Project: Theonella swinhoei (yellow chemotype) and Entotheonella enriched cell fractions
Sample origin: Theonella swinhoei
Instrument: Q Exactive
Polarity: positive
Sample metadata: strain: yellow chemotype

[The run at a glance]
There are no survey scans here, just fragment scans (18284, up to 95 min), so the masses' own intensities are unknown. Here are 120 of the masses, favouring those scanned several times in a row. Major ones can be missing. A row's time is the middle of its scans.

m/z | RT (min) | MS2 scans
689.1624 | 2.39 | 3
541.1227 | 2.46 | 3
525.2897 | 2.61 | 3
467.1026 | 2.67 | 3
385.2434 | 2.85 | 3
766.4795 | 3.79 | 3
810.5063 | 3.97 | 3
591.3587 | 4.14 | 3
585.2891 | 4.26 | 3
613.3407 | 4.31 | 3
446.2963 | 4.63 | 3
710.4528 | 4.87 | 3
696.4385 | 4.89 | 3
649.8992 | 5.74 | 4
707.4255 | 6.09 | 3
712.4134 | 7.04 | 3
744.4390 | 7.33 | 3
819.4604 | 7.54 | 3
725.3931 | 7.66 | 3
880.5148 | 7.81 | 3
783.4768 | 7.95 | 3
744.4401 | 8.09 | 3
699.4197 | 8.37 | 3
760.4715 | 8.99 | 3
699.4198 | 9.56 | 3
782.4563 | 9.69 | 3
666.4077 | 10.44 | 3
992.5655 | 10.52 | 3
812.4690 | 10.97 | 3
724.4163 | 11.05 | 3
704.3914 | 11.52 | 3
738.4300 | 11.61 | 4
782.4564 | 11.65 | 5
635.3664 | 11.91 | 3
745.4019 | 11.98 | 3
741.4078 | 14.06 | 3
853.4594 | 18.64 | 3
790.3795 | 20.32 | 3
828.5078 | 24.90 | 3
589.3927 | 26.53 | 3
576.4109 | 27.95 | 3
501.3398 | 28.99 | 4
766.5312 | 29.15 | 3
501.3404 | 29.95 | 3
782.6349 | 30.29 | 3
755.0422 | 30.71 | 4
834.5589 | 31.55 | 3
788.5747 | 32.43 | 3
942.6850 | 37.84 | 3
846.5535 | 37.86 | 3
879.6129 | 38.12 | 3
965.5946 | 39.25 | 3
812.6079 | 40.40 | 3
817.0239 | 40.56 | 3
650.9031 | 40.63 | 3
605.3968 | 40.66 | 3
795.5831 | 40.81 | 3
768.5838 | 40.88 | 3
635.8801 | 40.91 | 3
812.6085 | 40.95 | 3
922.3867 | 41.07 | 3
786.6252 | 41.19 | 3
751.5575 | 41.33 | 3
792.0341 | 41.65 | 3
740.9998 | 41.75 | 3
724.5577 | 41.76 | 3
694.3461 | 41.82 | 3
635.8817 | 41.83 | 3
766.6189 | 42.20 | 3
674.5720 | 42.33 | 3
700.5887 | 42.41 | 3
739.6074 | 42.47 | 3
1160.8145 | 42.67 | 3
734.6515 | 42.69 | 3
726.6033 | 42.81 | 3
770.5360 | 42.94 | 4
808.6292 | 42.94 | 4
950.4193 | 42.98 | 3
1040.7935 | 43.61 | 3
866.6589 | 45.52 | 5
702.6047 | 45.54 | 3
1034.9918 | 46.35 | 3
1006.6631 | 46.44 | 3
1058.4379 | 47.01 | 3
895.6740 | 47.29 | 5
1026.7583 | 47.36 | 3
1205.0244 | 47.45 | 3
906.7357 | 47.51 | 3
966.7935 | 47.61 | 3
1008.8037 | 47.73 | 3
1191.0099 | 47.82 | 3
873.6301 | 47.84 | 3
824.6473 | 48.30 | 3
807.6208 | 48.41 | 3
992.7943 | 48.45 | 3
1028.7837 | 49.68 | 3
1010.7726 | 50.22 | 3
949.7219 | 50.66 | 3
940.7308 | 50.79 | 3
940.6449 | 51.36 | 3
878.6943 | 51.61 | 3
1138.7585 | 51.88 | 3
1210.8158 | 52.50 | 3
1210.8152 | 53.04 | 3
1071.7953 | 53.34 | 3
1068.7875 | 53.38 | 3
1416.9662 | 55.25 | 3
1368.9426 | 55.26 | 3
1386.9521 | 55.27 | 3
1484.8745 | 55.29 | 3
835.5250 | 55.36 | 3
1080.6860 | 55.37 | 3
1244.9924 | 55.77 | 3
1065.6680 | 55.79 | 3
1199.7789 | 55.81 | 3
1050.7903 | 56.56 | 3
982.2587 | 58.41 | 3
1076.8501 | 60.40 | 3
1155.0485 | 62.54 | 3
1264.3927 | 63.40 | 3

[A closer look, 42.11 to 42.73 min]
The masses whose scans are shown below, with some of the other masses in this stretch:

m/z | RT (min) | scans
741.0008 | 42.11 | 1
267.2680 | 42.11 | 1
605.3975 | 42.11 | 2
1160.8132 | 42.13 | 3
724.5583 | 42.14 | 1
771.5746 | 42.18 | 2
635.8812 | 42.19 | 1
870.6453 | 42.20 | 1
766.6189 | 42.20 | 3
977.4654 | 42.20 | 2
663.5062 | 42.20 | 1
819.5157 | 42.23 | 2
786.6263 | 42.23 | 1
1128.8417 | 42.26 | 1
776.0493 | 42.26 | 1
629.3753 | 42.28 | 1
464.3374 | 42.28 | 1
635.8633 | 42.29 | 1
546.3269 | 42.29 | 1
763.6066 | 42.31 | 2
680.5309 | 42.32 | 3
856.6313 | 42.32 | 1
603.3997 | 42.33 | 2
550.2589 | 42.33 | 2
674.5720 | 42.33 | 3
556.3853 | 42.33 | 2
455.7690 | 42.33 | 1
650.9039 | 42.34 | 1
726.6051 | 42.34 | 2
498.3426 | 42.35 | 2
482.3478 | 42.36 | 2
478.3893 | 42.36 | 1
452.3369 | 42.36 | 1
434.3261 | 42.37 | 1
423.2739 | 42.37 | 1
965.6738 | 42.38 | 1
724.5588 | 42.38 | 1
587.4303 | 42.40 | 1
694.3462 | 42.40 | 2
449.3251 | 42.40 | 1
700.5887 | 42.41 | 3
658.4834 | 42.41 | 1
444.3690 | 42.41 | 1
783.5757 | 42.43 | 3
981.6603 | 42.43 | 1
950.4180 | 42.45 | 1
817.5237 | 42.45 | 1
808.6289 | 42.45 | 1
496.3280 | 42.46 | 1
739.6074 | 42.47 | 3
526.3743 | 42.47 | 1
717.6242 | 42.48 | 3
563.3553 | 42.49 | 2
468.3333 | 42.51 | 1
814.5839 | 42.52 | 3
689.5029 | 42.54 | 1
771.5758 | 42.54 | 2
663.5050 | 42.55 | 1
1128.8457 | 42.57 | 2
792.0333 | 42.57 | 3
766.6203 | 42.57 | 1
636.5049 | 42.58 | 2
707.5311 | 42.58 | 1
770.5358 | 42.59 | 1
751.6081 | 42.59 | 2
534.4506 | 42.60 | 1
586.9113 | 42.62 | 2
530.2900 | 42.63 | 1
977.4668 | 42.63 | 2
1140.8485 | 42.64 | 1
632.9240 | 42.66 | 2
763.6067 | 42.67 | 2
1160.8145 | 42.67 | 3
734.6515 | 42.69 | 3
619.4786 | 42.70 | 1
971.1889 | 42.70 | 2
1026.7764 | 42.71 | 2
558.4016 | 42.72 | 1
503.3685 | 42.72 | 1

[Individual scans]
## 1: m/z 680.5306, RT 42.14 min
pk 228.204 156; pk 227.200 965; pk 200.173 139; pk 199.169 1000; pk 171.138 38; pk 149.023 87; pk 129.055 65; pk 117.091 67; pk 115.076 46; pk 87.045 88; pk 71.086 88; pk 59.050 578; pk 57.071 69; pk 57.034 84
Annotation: Best ion formula, uncertain: C36H74NO10+. Estimated probability 0.64.

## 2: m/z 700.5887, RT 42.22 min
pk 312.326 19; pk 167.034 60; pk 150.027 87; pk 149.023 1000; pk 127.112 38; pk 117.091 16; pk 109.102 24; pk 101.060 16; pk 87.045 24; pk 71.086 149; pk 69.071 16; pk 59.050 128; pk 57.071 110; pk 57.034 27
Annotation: By mass alone: 71.086 C5H11+, 59.050 C3H7O+, 57.071 C4H9+.

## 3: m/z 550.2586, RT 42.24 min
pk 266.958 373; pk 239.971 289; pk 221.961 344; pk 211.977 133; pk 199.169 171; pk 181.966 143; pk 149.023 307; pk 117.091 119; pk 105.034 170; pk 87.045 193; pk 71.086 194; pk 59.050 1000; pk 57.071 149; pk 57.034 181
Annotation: By mass alone: 87.045 C4H7O2+, 71.086 C5H11+, 59.050 C3H7O+, 57.071 C4H9+, 57.034 C3H5O+.

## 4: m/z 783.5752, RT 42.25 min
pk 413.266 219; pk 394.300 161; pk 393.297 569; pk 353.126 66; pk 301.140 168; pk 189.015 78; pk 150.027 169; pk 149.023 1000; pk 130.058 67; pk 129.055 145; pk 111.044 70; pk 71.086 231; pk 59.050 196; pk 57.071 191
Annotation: By mass alone: 71.086 C5H11+, 59.050 C3H7O+, 57.071 C4H9+.

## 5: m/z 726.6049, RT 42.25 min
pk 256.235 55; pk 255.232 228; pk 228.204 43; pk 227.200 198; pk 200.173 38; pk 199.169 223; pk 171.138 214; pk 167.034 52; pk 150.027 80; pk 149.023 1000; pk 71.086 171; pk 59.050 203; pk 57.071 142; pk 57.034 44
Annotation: By mass alone: 71.086 C5H11+, 59.050 C3H7O+, 57.071 C4H9+.

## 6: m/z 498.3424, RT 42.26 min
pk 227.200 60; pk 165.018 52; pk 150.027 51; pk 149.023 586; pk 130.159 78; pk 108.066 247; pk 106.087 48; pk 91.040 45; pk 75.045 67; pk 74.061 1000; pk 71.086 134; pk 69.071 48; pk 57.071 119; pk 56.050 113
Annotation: By mass alone: 108.066 C3H10NO3+, 74.061 C3H8NO+, 71.086 C5H11+, 57.071 C4H9+, 56.050 C3H6N+.

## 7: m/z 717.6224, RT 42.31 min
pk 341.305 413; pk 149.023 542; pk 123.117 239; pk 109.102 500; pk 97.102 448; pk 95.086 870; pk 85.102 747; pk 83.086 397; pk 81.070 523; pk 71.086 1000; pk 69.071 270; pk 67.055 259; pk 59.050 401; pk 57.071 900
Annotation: Composition C42H85O8+; not identified further. Estimated probability 0.91. Likely class: Glycerolipids. Another ion of the same compound would help confirm this.

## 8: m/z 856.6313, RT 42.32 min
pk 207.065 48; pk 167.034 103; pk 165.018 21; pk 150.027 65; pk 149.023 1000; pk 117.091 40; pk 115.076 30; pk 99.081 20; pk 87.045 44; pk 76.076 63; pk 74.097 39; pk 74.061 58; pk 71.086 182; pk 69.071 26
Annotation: By mass alone: 76.076 C3H10NO+, 74.061 C3H8NO+, 71.086 C5H11+.

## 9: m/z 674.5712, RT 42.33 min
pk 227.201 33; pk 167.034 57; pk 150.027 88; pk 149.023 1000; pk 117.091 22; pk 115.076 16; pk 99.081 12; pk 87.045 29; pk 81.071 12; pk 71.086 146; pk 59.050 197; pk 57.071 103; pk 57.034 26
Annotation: By mass alone: 71.086 C5H11+, 59.050 C3H7O+, 57.071 C4H9+.

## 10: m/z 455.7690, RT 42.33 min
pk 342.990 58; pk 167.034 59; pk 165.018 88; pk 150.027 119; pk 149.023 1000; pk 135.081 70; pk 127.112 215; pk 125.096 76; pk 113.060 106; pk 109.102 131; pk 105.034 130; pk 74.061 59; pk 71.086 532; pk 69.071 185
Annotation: By mass alone: 74.061 C3H8NO+, 71.086 C5H11+, 69.071 C5H9+.

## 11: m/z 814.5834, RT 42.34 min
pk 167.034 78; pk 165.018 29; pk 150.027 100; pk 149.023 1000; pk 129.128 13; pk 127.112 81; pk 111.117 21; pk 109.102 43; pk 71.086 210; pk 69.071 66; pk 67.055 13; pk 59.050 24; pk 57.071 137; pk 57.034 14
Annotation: By mass alone: 71.086 C5H11+, 69.071 C5H9+, 57.071 C4H9+.

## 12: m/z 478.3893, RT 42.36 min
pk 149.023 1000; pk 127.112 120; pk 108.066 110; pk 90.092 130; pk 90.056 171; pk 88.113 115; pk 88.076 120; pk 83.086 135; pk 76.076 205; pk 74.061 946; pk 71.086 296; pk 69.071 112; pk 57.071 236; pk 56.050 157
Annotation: Best ion formula, uncertain: C29H52NO4+. Estimated probability 0.60.

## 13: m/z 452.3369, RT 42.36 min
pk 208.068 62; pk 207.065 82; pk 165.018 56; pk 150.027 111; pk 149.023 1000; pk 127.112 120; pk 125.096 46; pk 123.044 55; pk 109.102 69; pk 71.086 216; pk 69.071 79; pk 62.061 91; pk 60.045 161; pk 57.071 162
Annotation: By mass alone: 71.086 C5H11+, 69.071 C5H9+, 62.061 C2H8NO+, 60.045 C2H6NO+, 57.071 C4H9+.

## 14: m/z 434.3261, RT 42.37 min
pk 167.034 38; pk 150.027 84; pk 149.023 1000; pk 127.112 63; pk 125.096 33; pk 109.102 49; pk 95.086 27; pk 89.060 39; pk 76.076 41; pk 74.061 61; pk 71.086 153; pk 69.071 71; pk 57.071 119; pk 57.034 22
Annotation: Best ion formula, uncertain: C26H44NO4+. Estimated probability 0.70.

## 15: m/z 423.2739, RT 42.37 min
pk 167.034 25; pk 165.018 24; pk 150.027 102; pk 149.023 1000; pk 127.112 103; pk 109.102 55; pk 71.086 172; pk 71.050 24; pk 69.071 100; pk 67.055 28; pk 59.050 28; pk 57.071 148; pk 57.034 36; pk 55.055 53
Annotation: C24H39O6+; most likely C24H38O6 as [M+H]+. No structure assigned. Estimated probability 0.87.
Structure candidates for C24H38O6 [M+H]+, most likely first:
  bis(2-ethyl-1-hydroxyhexyl) benzene-1,4-dicarboxylate, CCCCC(CC)C(O)OC(=O)c1ccc(C(=O)OC(O)C(CC)CCCC)cc1: 0.06
  bis(2-ethylhexyl) benzene-1,3-dicarboperoxoate, CCCCC(CC)COOC(=O)c1cccc(C(=O)OOCC(CC)CCCC)c1: 0.03
  CCCCCCCCOOC(=O)c1ccccc1C(=O)OOCCCCCCCC (in silico): 0.03
  dioctan-2-yl benzene-1,2-dicarboperoxoate, CCCCCCC(C)OOC(=O)c1ccccc1C(=O)OOC(C)CCCCCC: 0.03
  none of these: 0.85

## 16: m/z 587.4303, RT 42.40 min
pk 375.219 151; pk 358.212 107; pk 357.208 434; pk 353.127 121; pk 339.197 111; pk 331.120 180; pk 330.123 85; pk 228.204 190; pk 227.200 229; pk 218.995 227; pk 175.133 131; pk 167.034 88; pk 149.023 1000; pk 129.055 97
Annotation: Best ion formula, uncertain: C36H59O6+. Estimated probability 0.56.

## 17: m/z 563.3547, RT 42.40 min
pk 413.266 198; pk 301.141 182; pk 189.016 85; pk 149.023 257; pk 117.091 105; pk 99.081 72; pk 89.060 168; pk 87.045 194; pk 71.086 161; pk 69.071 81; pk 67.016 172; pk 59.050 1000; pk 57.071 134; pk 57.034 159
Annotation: By mass alone: 89.060 C4H9O2+, 87.045 C4H7O2+, 71.086 C5H11+, 59.050 C3H7O+, 57.034 C3H5O+. Commonly read as 89.060 (polyethylene glycol unit), though other structures fit.

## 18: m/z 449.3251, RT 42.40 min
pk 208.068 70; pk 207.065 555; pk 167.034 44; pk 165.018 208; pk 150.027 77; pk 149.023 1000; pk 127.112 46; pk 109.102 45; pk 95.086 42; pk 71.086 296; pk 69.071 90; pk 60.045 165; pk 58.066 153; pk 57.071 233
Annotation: C27H45O5+; most likely C27H44O5 as [M+H]+. No structure assigned. Estimated probability 0.86.

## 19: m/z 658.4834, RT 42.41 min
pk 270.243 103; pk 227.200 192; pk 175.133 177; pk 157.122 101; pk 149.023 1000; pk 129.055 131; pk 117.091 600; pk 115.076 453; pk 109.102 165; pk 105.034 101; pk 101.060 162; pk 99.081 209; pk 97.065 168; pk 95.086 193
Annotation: Formula candidates: C43H64NO4+ 0.20.

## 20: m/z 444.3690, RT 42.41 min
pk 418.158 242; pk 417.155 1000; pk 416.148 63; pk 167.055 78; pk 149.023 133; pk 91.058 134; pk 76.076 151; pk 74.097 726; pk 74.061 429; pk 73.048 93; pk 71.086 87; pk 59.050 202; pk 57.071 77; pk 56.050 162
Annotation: By mass alone: 76.076 C3H10NO+, 74.097 C4H12N+, 74.061 C3H8NO+, 59.050 C3H7O+, 56.050 C3H6N+.

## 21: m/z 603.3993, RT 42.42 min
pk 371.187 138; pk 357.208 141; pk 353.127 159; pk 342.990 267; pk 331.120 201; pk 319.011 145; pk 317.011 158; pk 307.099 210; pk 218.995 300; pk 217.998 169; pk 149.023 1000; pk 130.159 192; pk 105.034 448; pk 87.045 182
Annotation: By mass alone: 130.159 C8H20N+, 87.045 C4H7O2+.

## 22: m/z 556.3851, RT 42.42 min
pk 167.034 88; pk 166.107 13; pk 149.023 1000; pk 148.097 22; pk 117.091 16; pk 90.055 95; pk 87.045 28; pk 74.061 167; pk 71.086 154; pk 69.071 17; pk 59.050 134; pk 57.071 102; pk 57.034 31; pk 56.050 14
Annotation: By mass alone: 90.055 C3H8NO2+, 74.061 C3H8NO+, 71.086 C5H11+, 59.050 C3H7O+, 57.071 C4H9+.

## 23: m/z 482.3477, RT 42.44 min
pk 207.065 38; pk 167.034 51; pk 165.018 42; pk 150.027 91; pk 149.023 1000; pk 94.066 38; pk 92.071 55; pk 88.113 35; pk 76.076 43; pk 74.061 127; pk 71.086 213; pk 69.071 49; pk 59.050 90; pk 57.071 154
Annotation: By mass alone: 92.071 C3H10NO2+, 74.061 C3H8NO+, 71.086 C5H11+, 59.050 C3H7O+, 57.071 C4H9+.

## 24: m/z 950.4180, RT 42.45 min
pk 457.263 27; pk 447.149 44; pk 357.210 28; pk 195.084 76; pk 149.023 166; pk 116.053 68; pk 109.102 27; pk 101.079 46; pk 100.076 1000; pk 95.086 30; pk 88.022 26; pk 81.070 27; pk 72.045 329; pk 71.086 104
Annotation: By mass alone: 72.045 C3H6NO+, 71.086 C5H11+.

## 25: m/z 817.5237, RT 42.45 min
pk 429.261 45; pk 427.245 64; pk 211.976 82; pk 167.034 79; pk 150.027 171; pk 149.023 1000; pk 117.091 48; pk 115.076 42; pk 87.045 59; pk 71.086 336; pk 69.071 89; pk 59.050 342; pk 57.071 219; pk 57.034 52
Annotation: By mass alone: 87.045 C4H7O2+, 71.086 C5H11+, 69.071 C5H9+, 59.050 C3H7O+, 57.071 C4H9+.

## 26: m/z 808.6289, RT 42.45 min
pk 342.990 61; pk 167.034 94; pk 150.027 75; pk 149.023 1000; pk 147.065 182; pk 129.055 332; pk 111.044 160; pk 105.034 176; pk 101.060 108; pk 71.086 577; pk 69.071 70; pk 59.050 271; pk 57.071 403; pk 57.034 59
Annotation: By mass alone: 71.086 C5H11+, 69.071 C5H9+, 59.050 C3H7O+, 57.071 C4H9+, 57.034 C3H5O+.

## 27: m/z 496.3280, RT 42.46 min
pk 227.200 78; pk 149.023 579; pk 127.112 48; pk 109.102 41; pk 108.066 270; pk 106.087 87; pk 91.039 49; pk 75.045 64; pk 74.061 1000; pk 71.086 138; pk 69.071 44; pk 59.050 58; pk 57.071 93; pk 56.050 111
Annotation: By mass alone: 108.066 C3H10NO3+, 74.061 C3H8NO+, 71.086 C5H11+, 57.071 C4H9+, 56.050 C3H6N+.

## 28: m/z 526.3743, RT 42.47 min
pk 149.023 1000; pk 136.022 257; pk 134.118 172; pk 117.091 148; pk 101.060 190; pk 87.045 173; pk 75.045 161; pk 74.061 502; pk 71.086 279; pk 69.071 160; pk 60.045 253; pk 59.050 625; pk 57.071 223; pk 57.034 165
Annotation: By mass alone: 74.061 C3H8NO+, 71.086 C5H11+, 60.045 C2H6NO+, 59.050 C3H7O+, 57.071 C4H9+.

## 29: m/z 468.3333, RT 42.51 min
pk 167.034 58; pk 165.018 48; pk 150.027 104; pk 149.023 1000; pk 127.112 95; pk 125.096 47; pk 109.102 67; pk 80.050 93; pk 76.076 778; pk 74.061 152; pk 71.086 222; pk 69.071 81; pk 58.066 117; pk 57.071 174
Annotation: By mass alone: 76.076 C3H10NO+, 74.061 C3H8NO+, 71.086 C5H11+, 58.066 C3H8N+, 57.071 C4H9+.

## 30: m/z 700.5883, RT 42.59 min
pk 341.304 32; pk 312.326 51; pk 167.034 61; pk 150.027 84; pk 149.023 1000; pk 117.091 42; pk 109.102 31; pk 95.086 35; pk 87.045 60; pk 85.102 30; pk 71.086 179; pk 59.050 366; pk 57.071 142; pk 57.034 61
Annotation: By mass alone: 87.045 C4H7O2+, 71.086 C5H11+, 59.050 C3H7O+, 57.071 C4H9+, 57.034 C3H5O+.

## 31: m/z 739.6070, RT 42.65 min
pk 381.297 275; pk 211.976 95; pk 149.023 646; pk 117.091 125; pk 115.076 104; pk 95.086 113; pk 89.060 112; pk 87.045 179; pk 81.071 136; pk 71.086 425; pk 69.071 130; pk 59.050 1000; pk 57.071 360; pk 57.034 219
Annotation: Best ion formula, uncertain: C42H84NaO8+. Another ion of the same compound would help confirm this. Estimated probability 0.52.

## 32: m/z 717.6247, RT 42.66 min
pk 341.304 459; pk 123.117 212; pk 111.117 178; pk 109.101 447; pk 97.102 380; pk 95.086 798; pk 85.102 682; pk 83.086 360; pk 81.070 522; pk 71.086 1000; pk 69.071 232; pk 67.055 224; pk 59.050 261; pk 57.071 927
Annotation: Composition C42H85O8+; not identified further. Estimated probability 0.92. Likely class: Glycerolipids. Another ion of the same compound would help confirm this.

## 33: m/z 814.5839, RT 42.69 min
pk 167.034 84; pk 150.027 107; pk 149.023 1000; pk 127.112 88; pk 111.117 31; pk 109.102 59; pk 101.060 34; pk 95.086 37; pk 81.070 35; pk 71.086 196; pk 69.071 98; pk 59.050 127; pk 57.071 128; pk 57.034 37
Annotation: By mass alone: 71.086 C5H11+, 69.071 C5H9+, 59.050 C3H7O+, 57.071 C4H9+.

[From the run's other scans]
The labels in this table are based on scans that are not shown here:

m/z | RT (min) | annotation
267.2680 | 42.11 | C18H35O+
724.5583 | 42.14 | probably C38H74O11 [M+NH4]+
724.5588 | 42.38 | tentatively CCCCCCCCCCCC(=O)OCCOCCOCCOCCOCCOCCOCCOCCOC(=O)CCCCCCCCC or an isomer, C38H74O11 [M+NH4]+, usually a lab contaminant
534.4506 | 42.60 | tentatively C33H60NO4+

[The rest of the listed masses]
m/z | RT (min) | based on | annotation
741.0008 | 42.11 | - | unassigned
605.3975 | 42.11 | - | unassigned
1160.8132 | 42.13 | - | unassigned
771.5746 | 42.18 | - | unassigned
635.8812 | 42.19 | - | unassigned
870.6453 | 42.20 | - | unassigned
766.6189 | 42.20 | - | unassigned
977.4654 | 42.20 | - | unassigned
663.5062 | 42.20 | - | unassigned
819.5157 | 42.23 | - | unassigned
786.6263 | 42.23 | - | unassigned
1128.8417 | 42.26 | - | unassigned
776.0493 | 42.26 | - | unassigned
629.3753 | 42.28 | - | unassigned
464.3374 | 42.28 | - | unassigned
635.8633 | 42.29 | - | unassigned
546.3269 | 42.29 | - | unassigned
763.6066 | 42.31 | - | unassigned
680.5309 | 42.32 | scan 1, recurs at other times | tentatively C36H74NO10+ (perhaps background, or a peak's tail)
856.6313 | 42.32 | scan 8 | unassigned
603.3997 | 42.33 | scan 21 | unassigned
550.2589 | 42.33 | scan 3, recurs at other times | unassigned (perhaps background, or a peak's tail)
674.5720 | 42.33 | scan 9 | unassigned
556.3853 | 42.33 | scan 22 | unassigned
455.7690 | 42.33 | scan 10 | unassigned
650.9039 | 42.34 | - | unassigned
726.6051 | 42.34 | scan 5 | unassigned
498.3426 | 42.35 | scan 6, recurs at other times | unassigned (perhaps background, or a peak's tail)
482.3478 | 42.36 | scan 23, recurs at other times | unassigned (perhaps background, or a peak's tail)
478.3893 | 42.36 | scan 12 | tentatively C29H52NO4+
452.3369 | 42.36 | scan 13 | unassigned
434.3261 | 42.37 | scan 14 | tentatively C26H44NO4+
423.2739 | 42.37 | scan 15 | probably C24H38O6 [M+H]+
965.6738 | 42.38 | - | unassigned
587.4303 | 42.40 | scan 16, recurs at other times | tentatively C36H59O6+ (perhaps background, or a peak's tail)
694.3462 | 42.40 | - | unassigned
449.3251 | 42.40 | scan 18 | probably C27H44O5 [M+H]+
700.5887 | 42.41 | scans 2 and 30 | unassigned
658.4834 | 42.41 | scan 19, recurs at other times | unassigned (perhaps background, or a peak's tail)
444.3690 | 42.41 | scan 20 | unassigned
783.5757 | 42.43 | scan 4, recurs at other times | unassigned (perhaps background, or a peak's tail)
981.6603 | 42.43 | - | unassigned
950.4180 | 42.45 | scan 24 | unassigned
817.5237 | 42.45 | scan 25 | unassigned
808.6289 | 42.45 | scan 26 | unassigned
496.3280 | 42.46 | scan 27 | unassigned
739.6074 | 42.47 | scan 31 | tentatively C42H84NaO8+
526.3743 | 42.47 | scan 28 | unassigned
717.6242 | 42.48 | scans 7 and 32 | probably C42H85O8+
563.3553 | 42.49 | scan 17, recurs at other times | unassigned (perhaps background, or a peak's tail)
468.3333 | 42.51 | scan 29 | unassigned
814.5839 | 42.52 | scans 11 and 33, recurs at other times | unassigned (perhaps background, or a peak's tail)
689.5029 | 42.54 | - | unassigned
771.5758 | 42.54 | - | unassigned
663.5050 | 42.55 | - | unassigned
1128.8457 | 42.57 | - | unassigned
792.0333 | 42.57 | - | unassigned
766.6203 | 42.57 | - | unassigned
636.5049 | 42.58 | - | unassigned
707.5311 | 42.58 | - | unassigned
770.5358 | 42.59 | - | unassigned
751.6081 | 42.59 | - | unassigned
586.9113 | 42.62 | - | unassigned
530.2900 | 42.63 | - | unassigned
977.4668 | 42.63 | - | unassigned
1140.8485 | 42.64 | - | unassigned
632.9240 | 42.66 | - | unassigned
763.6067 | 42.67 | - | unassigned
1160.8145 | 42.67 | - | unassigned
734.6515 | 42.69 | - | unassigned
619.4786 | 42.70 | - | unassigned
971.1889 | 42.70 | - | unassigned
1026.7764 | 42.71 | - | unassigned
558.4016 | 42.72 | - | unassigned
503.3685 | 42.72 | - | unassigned